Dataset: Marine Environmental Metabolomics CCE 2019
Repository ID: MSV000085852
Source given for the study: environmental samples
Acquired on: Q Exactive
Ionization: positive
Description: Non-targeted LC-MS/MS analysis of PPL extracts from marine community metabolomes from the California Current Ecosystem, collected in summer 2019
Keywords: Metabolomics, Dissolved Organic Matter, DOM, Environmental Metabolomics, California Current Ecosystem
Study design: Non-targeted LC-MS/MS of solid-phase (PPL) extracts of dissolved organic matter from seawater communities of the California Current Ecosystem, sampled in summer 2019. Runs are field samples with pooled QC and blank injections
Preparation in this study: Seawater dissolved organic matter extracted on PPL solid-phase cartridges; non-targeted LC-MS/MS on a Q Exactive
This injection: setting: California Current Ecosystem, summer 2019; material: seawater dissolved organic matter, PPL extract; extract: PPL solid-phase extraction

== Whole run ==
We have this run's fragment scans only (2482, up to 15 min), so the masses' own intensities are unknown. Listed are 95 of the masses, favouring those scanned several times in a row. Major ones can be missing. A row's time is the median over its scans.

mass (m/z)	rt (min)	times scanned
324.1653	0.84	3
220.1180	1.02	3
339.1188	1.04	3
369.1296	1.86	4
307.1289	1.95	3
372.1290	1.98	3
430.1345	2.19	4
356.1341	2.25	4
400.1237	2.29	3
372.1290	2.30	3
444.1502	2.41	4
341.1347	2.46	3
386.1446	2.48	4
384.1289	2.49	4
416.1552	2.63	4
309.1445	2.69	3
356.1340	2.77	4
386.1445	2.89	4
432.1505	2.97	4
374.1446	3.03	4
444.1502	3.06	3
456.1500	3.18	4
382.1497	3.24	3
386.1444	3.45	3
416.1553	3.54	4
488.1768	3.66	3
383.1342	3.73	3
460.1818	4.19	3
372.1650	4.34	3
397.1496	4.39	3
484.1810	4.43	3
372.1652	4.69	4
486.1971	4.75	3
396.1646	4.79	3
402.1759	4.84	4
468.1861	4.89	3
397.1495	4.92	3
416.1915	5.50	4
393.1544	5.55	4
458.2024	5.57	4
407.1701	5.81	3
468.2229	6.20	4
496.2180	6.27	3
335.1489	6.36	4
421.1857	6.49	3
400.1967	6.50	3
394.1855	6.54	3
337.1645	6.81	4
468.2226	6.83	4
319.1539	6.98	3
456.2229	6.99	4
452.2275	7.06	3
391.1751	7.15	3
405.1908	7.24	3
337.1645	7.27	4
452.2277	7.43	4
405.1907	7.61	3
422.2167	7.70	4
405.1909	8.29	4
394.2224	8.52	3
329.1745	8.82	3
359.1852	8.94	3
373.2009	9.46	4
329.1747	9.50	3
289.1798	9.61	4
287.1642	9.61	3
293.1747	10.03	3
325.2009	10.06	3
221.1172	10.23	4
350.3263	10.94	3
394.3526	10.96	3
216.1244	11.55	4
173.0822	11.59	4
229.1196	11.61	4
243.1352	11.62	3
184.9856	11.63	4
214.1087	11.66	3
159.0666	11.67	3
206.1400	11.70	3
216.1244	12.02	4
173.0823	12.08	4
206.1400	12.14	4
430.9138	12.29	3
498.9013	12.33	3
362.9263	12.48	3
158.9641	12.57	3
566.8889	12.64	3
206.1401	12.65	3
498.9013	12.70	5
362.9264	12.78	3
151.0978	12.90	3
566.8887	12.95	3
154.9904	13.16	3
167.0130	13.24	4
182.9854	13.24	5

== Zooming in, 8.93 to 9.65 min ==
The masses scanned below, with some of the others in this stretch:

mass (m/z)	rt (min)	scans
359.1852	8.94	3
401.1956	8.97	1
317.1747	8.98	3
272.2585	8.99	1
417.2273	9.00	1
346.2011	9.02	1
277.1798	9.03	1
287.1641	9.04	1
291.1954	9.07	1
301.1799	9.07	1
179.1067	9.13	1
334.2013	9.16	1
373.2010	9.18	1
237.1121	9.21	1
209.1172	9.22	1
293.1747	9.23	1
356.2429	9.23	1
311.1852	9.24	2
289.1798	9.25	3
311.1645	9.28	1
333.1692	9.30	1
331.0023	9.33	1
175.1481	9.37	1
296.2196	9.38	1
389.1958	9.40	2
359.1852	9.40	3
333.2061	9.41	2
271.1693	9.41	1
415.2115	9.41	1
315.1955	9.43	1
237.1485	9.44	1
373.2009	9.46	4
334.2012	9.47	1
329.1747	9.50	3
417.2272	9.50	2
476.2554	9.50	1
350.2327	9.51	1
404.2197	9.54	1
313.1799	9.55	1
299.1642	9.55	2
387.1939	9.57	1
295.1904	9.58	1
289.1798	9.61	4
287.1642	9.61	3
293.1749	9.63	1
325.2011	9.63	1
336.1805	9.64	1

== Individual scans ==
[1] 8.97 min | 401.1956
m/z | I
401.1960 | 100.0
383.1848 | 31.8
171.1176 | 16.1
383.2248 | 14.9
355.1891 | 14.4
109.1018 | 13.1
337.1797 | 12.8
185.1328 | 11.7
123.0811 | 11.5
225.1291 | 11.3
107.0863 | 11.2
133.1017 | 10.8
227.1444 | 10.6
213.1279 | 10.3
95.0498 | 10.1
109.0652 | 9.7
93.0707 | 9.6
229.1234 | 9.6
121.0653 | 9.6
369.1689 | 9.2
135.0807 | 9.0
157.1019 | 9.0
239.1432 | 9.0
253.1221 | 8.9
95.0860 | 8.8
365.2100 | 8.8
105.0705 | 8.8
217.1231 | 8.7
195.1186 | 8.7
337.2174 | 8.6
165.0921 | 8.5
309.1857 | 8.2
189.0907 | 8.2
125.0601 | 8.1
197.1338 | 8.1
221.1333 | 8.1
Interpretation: Ion formula C23H29O6+; adduct and structure open. Estimated probability 0.98.
Annotated peaks:
m/z 93.0707 C7H9+
m/z 95.0498 C6H7O+
m/z 95.0860 C7H11+
m/z 105.0705 C8H9+
m/z 107.0863 C8H11+
m/z 109.0652 C7H9O+
m/z 109.1018 C8H13+
m/z 121.0653 C8H9O+
m/z 123.0811 C8H11O+
m/z 125.0601 C7H9O2+
m/z 133.1017 C10H13+
m/z 135.0807 C9H11O+
m/z 157.1019 C12H13+
m/z 165.0921 C10H13O2+
m/z 171.1176 C13H15+
m/z 185.1328 C14H17+
m/z 195.1186 C15H15+
m/z 197.1338 C15H17+
m/z 213.1279 C15H17O+ loss of C8H12O5
m/z 217.1231 C14H17O2+ loss of C9H12O4
m/z 221.1333 C17H17+ loss of C6H12O6
m/z 225.1291 C16H17O+ loss of C7H12O5
m/z 227.1444 C16H19O+ loss of C7H10O5
m/z 229.1234 C15H17O2+ loss of C8H12O4
m/z 239.1432 C17H19O+ loss of C6H10O5
m/z 309.1857 C21H25O2+ loss of C2H4O4
m/z 401.1960 C23H29O6+ precursor
Ranked candidates for C23H28O6 [M+H]+:
CC12CCC(=O)C=C1CC(C(=O)O)C1C3CCC4(CCC(=O)O4)C3(C)CC3OC312: 42%
CC12CC3OC34C(C3CC5(CC(=O)CCC54C)OC3=O)C1CCC21CCC(=O)O1: 22%
not listed: 36%

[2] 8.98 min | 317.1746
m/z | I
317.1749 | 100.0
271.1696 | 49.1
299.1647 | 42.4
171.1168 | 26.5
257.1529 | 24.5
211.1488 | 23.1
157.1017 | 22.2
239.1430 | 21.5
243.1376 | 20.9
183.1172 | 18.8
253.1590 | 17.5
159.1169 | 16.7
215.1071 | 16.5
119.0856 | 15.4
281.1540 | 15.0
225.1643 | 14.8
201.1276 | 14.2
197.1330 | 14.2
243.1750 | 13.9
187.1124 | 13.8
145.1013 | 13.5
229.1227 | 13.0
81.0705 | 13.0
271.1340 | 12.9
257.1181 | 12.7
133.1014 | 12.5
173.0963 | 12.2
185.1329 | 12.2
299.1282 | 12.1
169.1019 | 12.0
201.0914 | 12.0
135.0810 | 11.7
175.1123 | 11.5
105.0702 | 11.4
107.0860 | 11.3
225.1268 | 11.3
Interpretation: C19H25O4+; most likely C19H24O4 as [M+H]+. No structure assigned. Estimated probability 0.74.
Annotated peaks:
m/z 81.0705 C6H9+
m/z 105.0702 C8H9+
m/z 107.0860 C8H11+
m/z 119.0856 C9H11+ loss of C10H14O4
m/z 133.1014 C10H13+ loss of C9H12O4
m/z 135.0810 C9H11O+ loss of C10H14O3
m/z 145.1013 C11H13+ loss of C8H12O4
m/z 157.1017 C12H13+ loss of C7H12O4
m/z 159.1169 C12H15+ loss of C7H10O4
m/z 169.1019 C13H13+ loss of C6H12O4
m/z 171.1168 C13H15+ loss of C6H10O4
m/z 175.1123 C12H15O+ loss of C7H10O3
m/z 183.1172 C14H15+ loss of C5H10O4
m/z 185.1329 C14H17+ loss of C5H8O4
m/z 187.1124 C13H15O+ loss of C6H10O3
m/z 197.1330 C15H17+ loss of C4H8O4
m/z 201.0914 C13H13O2+ loss of C6H12O2
m/z 201.1276 C14H17O+ loss of C5H8O3
m/z 211.1488 C16H19+ loss of C3H6O4
m/z 215.1071 C14H15O2+ loss of C5H10O2
m/z 225.1643 C17H21+ loss of C2H4O4
m/z 229.1227 C15H17O2+ loss of C4H8O2
m/z 239.1430 C17H19O+ loss of C2H6O3
m/z 243.1750 C17H23O+ loss of C2H2O3
m/z 253.1590 C18H21O+ loss of CH2O2 + H2O
m/z 257.1181 C16H17O3+ loss of C3H8O
m/z 271.1340 C17H19O3+ loss of C2H6O
m/z 271.1696 C18H23O2+ loss of CH2O2
m/z 281.1540 C19H21O2+ loss of 2 H2O
m/z 299.1647 C19H23O3+ loss of H2O
m/z 317.1749 C19H25O4+ precursor

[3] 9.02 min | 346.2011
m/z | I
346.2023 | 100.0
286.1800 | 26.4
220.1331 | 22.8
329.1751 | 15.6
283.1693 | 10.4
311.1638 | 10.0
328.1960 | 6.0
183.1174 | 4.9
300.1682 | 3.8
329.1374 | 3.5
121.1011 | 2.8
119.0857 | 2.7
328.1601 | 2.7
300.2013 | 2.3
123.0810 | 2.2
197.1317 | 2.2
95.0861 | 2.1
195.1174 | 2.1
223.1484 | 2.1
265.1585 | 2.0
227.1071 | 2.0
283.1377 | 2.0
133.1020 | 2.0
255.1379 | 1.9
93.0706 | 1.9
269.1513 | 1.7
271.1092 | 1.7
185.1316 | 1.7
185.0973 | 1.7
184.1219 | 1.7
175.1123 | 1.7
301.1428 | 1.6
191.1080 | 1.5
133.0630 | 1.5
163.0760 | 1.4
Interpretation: Ion formula C20H28NO4+; adduct and structure open. Estimated probability 1.00.
Annotated peaks:
m/z 93.0706 C7H9+
m/z 95.0861 C7H11+
m/z 119.0857 C9H11+
m/z 121.1011 C9H13+
m/z 123.0810 C8H11O+
m/z 133.1020 C10H13+
m/z 163.0760 C10H11O2+ loss of C10H17NO2
m/z 175.1123 C12H15O+ loss of C8H13NO3
m/z 183.1174 C14H15+ loss of C6H13NO4
m/z 185.0973 C13H13O+ loss of C7H15NO3
m/z 191.1080 C12H15O2+ loss of C8H13NO2
m/z 195.1174 C15H15+ loss of C5H13NO4
m/z 220.1331 C13H18NO2+ loss of C7H10O2
m/z 223.1484 C17H19+ loss of C3H9NO4
m/z 227.1071 C15H15O2+ loss of C5H13NO2
m/z 283.1693 C19H23O2+ loss of CH5NO2
m/z 329.1751 C20H25O4+ loss of NH3
m/z 346.2023 C20H28NO4+ precursor

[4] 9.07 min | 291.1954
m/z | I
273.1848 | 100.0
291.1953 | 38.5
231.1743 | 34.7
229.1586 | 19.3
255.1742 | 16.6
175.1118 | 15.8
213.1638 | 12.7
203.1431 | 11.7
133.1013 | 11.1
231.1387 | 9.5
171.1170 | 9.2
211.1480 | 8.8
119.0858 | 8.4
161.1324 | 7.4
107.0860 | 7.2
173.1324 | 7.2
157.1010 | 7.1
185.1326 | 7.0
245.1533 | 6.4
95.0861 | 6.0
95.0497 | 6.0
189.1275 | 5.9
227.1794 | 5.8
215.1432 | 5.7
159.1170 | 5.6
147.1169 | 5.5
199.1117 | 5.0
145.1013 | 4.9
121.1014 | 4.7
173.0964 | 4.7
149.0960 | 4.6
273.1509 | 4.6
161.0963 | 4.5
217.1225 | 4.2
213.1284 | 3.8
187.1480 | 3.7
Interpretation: C18H27O3+; most likely C18H26O3 as [M+H]+. No structure assigned.

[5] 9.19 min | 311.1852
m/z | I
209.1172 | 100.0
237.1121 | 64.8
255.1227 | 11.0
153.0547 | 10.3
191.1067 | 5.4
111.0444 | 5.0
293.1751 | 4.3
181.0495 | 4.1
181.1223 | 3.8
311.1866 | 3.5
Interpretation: Best ion formula, uncertain: C17H27O5+. Estimated probability 0.83.
Annotated peaks:
m/z 111.0444 C6H7O2+
m/z 153.0547 C8H9O3+ loss of C9H18O2
m/z 181.0495 C9H9O4+ loss of C8H18O
m/z 191.1067 C12H15O2+ loss of C5H12O3
m/z 209.1172 C12H17O3+ loss of C5H10O2
m/z 237.1121 C13H17O4+ loss of C4H10O
m/z 255.1227 C13H19O5+ loss of C4H8
m/z 293.1751 C17H25O4+ loss of H2O
m/z 311.1866 C17H27O5+ precursor

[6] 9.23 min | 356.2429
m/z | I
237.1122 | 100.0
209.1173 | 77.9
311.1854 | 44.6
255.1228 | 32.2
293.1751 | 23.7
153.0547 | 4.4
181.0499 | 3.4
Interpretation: C19H34NO5+; most likely C19H30O5 as [M+NH4]+. No structure assigned. Estimated probability 0.87.
Annotated peaks:
m/z 153.0547 C8H9O3+
m/z 209.1173 C12H17O3+ loss of C7H17NO2
m/z 255.1228 C13H19O5+ loss of C6H15N
m/z 293.1751 C17H25O4+
m/z 311.1854 C17H27O5+ loss of C2H7N

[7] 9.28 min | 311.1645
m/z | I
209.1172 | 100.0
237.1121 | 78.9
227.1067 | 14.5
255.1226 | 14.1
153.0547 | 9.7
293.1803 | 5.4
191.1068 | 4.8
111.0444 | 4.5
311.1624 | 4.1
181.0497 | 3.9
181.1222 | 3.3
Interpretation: Best ion formula, uncertain: C20H23O3+. This ion alone may not settle the call. Estimated probability 0.71.
Annotated peaks:
m/z 111.0444 C6H7O2+
m/z 153.0547 C8H9O3+ loss of C12H14
m/z 191.1068 C12H15O2+ loss of C8H8O
m/z 209.1172 C12H17O3+ loss of C8H6
m/z 227.1067 C15H15O2+ loss of C5H8O
m/z 311.1624 C20H23O3+ precursor

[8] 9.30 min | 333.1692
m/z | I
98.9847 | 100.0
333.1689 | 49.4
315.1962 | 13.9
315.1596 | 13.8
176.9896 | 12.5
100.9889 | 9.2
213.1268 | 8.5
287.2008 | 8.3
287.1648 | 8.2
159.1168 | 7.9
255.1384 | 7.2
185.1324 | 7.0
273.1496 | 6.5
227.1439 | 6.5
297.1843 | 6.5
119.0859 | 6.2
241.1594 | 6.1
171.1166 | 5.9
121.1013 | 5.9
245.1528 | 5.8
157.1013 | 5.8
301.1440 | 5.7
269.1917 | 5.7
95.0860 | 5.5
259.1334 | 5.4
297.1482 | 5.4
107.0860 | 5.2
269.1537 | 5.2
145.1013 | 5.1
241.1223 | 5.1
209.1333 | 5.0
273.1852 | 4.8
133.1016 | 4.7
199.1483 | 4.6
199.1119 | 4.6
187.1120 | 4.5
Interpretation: Ion formula C19H25O5+; adduct and structure open. This scan alone may not settle the call. Some main peaks are unassigned, so the spectrum may be mixed.

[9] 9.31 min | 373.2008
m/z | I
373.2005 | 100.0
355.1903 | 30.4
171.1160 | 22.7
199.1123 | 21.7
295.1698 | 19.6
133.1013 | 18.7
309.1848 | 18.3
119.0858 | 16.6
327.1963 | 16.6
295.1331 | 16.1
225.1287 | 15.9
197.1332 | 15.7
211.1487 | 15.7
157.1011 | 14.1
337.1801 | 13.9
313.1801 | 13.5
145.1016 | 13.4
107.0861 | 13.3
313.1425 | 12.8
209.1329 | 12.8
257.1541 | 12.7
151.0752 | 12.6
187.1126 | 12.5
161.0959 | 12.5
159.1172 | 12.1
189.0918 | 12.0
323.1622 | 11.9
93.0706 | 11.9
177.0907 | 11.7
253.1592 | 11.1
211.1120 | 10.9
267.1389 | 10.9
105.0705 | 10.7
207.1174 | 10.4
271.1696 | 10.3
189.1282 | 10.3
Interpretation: Ion formula C22H29O5+; adduct and structure open. Estimated probability 1.00.
Annotated peaks:
m/z 93.0706 C7H9+
m/z 105.0705 C8H9+
m/z 107.0861 C8H11+
m/z 119.0858 C9H11+
m/z 133.1013 C10H13+
m/z 145.1016 C11H13+
m/z 151.0752 C9H11O2+
m/z 157.1011 C12H13+
m/z 159.1172 C12H15+
m/z 161.0959 C11H13O+
m/z 177.0907 C11H13O2+ loss of C11H16O3
m/z 187.1126 C13H15O+ loss of C9H14O4
m/z 189.0918 C12H13O2+ loss of C10H16O3
m/z 189.1282 C13H17O+ loss of C9H12O4
m/z 197.1332 C15H17+ loss of C7H12O5
m/z 199.1123 C14H15O+ loss of C8H14O4
m/z 207.1174 C16H15+ loss of C6H14O5
m/z 209.1329 C16H17+ loss of C6H12O5
m/z 211.1120 C15H15O+ loss of C7H14O4
m/z 211.1487 C16H19+ loss of C6H10O5
m/z 225.1287 C16H17O+ loss of C6H12O4
m/z 253.1592 C18H21O+ loss of C4H8O4
m/z 257.1541 C17H21O2+ loss of C5H8O3
m/z 267.1389 C18H19O2+ loss of C4H10O3
m/z 271.1696 C18H23O2+ loss of C4H6O3
m/z 295.1331 C19H19O3+
m/z 295.1698 C20H23O2+ loss of C2H6O3
m/z 313.1801 C20H25O3+ loss of C2H4O2
m/z 327.1963 C21H27O3+ loss of CH2O2
m/z 337.1801 C22H25O3+ loss of 2 H2O
m/z 373.2005 C22H29O5+ precursor
Ranked candidates for C22H30O6 [M+H-H2O]+:
Neoquassin, COC1=CC(C)C2CC3OC(O)CC4C(C)=C(OC)C(=O)C(C2(C)C1=O)C34C: 16%
Picrasin D, COC1=CC(C)C2CC3OC(=O)CC4C(C)C5OCOC5C(C2(C)C1=O)C34C: 3%
not listed: 81%

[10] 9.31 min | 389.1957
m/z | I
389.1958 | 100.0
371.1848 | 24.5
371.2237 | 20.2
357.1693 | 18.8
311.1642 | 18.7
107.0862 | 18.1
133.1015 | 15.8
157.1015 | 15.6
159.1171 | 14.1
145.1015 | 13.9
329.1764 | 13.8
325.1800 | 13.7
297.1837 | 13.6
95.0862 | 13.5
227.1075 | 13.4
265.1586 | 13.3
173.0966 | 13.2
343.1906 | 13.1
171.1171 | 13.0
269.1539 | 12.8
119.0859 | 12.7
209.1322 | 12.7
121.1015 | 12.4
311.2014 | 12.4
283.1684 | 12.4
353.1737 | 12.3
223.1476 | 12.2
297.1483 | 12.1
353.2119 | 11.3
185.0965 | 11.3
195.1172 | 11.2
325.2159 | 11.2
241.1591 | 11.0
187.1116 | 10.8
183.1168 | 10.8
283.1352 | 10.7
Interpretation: C22H29O6+; most likely C22H28O6 as [M+H]+. No structure assigned. Estimated probability 0.84.
Annotated peaks:
m/z 95.0862 C7H11+
m/z 107.0862 C8H11+
m/z 119.0859 C9H11+
m/z 121.1015 C9H13+
m/z 133.1015 C10H13+
m/z 145.1015 C11H13+
m/z 157.1015 C12H13+
m/z 159.1171 C12H15+
m/z 171.1171 C13H15+
m/z 183.1168 C14H15+
m/z 185.0965 C13H13O+
m/z 187.1116 C13H15O+
m/z 195.1172 C15H15+ loss of C7H14O6
m/z 227.1075 C15H15O2+ loss of C7H14O4
m/z 241.1591 C17H21O+ loss of C5H8O5
m/z 269.1539 C18H21O2+ loss of C4H8O4
m/z 311.2014 C21H27O2+ loss of CH2O4
m/z 325.1800 C21H25O3+ loss of CH2O2 + H2O
m/z 329.1764 C20H25O4+ loss of C2H4O2
m/z 343.1906 C21H27O4+ loss of CH2O2
m/z 389.1958 C22H29O6+ precursor
Ranked candidates for C22H28O6 [M+H]+:
Quassin, COC1=CC(C)C2CC3OC(=O)CC4C(C)=C(OC)C(=O)C(C2(C)C1=O)C34C: 45%
COC1=CC(C)C2CC3OC(=O)C=C4C(C)C5OCOC5C(C43C)C2(C)C1=O: 5%
COC(=O)C1CC(C)C(=O)C2C1(C)CCC1C(=O)OC(c3ccoc3)CC12C: 4%
not listed: 46%

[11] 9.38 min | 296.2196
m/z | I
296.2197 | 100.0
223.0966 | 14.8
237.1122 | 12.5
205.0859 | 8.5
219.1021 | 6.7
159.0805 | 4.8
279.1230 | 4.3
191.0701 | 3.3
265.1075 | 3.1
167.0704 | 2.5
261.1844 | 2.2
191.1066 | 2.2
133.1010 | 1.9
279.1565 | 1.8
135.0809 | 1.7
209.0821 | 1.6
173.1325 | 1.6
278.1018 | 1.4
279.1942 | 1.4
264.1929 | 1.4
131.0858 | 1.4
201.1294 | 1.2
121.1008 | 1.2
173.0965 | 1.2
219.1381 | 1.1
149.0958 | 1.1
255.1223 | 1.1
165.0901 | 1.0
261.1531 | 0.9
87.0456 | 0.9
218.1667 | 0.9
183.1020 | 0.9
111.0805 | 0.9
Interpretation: Precursor loses H2O + NH3 to 261.1844. Formula: undetermined. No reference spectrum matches.

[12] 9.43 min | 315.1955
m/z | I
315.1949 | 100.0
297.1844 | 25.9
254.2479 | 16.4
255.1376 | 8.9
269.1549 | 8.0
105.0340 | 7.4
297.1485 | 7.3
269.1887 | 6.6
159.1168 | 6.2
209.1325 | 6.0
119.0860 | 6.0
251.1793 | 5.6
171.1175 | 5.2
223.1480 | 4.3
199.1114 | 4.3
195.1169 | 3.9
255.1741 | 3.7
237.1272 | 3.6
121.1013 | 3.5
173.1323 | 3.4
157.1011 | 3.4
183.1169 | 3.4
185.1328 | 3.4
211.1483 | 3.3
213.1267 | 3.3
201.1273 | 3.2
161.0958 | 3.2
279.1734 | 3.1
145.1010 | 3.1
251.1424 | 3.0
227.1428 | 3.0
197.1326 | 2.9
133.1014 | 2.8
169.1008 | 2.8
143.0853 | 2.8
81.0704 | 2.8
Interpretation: Ion formula C20H27O3+; adduct and structure open.

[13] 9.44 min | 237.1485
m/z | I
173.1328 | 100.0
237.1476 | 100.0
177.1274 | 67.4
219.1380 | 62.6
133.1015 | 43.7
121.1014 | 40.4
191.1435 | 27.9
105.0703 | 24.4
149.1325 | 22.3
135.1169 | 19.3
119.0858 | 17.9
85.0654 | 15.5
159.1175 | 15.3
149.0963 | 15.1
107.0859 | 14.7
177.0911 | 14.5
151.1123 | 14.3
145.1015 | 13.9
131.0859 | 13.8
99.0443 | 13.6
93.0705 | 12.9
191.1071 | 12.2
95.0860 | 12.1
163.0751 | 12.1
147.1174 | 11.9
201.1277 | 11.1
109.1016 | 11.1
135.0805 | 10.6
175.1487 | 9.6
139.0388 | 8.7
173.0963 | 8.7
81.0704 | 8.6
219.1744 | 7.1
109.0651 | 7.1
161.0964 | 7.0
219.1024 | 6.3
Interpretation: Precursor loses H2O to 219.1380, CH2O2 to 191.1435, C2H4O2 to 177.1274, CH2O2 + H2O to 173.1328. By mass alone: 173.1328 C13H17+, 159.1175 C12H15+, 151.1123 C10H15O+, 149.1325 C11H17+, 149.0963 C10H13O+, 147.1174 C11H15+, 145.1015 C11H13+, 135.1169 C10H15+, 135.0805 C9H11O+, 133.1015 C10H13+, 131.0859 C10H11+, 121.1014 C9H13+, 119.0858 C9H11+, 109.1016 C8H13+, 109.0651 C7H9O+, 107.0859 C8H11+, 105.0703 C8H9+, 99.0443 C5H7O2+, 95.0860 C7H11+, 93.0705 C7H9+, 85.0654 C5H9O+, 81.0704 C6H9+. Formula: undetermined. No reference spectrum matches.

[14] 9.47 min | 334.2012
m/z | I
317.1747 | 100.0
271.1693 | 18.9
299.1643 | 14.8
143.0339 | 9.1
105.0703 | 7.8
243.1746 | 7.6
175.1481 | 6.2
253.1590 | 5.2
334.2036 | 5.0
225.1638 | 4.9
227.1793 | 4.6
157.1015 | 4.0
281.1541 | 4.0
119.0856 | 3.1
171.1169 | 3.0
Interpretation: C19H28NO4+; most likely C19H24O4 as [M+NH4]+. No structure assigned.

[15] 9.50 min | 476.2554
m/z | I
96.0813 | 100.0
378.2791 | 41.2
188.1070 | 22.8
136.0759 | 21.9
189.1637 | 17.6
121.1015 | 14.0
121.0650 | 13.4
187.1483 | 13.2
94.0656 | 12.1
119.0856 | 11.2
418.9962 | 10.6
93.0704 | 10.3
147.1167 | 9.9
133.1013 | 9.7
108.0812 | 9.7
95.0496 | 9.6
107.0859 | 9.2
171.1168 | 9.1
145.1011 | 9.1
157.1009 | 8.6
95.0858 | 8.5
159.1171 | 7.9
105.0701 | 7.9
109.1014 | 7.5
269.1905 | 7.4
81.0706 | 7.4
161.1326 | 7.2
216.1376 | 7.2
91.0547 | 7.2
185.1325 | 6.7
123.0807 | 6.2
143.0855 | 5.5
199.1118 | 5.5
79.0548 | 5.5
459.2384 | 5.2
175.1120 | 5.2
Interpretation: Precursor loses H3PO4 to 378.2791. By mass alone: 161.1326 C12H17+, 159.1171 C12H15+, 143.0855 C11H11+, 136.0759 C8H10NO+, 133.1013 C10H13+, 123.0807 C8H11O+, 121.1015 C9H13+, 121.0650 C8H9O+, 119.0856 C9H11+, 109.1014 C8H13+, 108.0812 C7H10N+, 107.0859 C8H11+, 105.0701 C8H9+, 96.0813 C6H10N+, 95.0858 C7H11+, 95.0496 C6H7O+, 94.0656 C6H8N+, 93.0704 C7H9+, 91.0547 C7H7+, 81.0706 C6H9+, 79.0548 C6H7+. Commonly read as 136.0759 (tyrosine immonium), though other structures fit. Formula: undetermined. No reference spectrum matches.

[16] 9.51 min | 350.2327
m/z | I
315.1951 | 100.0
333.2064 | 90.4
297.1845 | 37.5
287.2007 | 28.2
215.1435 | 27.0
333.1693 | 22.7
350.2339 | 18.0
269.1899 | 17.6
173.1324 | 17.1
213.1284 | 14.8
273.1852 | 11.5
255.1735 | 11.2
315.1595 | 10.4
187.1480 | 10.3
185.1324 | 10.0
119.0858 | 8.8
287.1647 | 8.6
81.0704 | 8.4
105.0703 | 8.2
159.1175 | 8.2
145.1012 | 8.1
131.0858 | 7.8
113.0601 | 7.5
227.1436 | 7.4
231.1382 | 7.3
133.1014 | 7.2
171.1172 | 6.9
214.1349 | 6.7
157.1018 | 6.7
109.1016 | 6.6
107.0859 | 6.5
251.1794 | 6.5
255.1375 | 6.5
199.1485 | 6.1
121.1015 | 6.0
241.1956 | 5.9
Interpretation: C20H32NO4+; most likely C20H28O4 as [M+NH4]+. No structure assigned.

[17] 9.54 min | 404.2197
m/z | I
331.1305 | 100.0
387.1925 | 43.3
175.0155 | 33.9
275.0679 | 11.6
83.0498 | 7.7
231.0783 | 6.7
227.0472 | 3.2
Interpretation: Reads as metal adduct ion. Estimated probability 0.57.

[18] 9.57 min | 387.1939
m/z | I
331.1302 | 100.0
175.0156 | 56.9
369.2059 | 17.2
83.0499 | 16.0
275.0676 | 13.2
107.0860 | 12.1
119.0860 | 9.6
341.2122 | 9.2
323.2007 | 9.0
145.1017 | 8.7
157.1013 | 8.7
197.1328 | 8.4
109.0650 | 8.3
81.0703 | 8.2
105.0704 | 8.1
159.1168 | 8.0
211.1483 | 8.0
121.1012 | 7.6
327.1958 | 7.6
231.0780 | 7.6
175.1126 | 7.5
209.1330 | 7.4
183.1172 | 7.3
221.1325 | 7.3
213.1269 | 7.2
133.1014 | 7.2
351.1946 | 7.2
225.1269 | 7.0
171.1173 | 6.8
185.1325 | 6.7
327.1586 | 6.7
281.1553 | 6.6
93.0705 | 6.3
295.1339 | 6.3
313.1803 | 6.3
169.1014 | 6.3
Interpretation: Best ion formula, uncertain: C21H32KO4+. This scan alone may not settle the call.

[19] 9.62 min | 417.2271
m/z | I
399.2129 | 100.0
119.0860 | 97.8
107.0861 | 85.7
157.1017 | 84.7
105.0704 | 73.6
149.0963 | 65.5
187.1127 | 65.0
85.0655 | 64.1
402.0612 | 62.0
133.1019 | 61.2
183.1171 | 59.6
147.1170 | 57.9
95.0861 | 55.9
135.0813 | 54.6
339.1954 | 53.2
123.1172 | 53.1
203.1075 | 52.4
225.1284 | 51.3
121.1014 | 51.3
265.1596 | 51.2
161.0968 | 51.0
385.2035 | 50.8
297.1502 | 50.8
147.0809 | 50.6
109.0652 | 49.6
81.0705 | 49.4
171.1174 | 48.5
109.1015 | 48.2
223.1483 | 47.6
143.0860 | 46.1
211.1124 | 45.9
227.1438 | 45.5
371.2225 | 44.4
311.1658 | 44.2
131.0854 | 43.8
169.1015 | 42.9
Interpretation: C24H33O6+; most likely C24H32O6 as [M+H]+. No structure assigned. Estimated probability 0.83.
Annotated peaks:
m/z 81.0705 C6H9+
m/z 85.0655 C5H9O+
m/z 95.0861 C7H11+
m/z 105.0704 C8H9+
m/z 107.0861 C8H11+
m/z 109.0652 C7H9O+
m/z 109.1015 C8H13+
m/z 119.0860 C9H11+
m/z 121.1014 C9H13+
m/z 123.1172 C9H15+
m/z 131.0854 C10H11+
m/z 133.1019 C10H13+
m/z 135.0813 C9H11O+
m/z 143.0860 C11H11+
m/z 147.0809 C10H11O+
m/z 147.1170 C11H15+
m/z 149.0963 C10H13O+
m/z 157.1017 C12H13+
m/z 161.0968 C11H13O+
m/z 169.1015 C13H13+
m/z 171.1174 C13H15+
m/z 183.1171 C14H15+
m/z 187.1127 C13H15O+
m/z 203.1075 C13H15O2+
m/z 211.1124 C15H15O+
m/z 223.1483 C17H19+ loss of C7H14O6
m/z 225.1284 C16H17O+ loss of C8H16O5
m/z 227.1438 C16H19O+ loss of C8H14O5
m/z 265.1596 C19H21O+ loss of C5H12O5
m/z 297.1502 C19H21O3+ loss of C5H12O3
m/z 311.1658 C20H23O3+ loss of C4H10O3
m/z 371.2225 C23H31O4+ loss of CH2O2
m/z 385.2035 C23H29O5+ loss of CH4O
Ranked candidates for C24H32O6 [M+H]+:
Terreustoxin H, C=C1CC2C3(C)CCC(=O)C(C)(C)C3C(O)C(=O)C2(C)C2C(=O)OC(C)C(=O)C12C: 8%
Bufarenogin, CC12CCC(O)CC1CCC1C2C(=O)C(O)C2(C)C(c3ccc(=O)oc3)CCC12O: 6%
Atranone C, CC1=CCC2=C(C(C)C)CC(=O)OC2(C)CCC(C)=C2OC(=O)C3C2C1OC3(C)O: 4%
not listed: 82%

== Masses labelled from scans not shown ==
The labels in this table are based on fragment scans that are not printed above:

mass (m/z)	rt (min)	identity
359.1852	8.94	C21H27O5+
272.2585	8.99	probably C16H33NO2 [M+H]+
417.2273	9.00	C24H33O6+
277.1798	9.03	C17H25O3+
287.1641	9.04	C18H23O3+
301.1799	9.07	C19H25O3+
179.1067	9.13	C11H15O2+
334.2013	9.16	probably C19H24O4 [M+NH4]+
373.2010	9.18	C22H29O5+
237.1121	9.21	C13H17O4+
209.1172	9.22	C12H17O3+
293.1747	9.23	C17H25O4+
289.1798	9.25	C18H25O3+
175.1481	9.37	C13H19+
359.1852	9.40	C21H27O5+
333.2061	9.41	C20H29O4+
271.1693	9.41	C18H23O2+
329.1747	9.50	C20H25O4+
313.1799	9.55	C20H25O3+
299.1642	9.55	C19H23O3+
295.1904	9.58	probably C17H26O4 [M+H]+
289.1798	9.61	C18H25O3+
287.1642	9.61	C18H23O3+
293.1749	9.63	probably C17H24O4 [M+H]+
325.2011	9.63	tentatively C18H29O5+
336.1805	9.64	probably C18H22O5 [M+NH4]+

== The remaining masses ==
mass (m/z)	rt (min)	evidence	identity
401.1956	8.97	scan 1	C23H29O6+
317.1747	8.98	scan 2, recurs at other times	probably C19H24O4 [M+H]+ (perhaps background, or a peak's tail)
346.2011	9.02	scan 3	C20H28NO4+
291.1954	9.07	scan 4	probably C18H26O3 [M+H]+
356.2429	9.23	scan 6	probably C19H30O5 [M+NH4]+
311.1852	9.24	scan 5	tentatively C17H27O5+
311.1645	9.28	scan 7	tentatively C20H23O3+
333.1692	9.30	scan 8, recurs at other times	probably C19H25O5+ (the spectrum may be mixed) (perhaps background, or a peak's tail)
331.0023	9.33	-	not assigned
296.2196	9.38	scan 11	not assigned
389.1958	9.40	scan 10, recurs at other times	probably C22H28O6 [M+H]+ (perhaps background, or a peak's tail)
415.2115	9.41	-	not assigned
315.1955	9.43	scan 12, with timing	probably [M+H-H2O]+ of the molecule that gives 350.2327 (C20H28O4)
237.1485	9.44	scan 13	not assigned
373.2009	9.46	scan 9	C22H29O5+
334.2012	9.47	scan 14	probably C19H24O4 [M+NH4]+
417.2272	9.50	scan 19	probably C24H32O6 [M+H]+
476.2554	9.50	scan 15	not assigned
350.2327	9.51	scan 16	probably C20H28O4 [M+NH4]+
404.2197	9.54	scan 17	probably a metal adduct ion
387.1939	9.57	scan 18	tentatively C21H32KO4+

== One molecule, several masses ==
- At 9.51 min, 2 masses probably come from one molecule, C20H28O4: 350.2327 [M+NH4]+ and 315.1955 [M+H-H2O]+.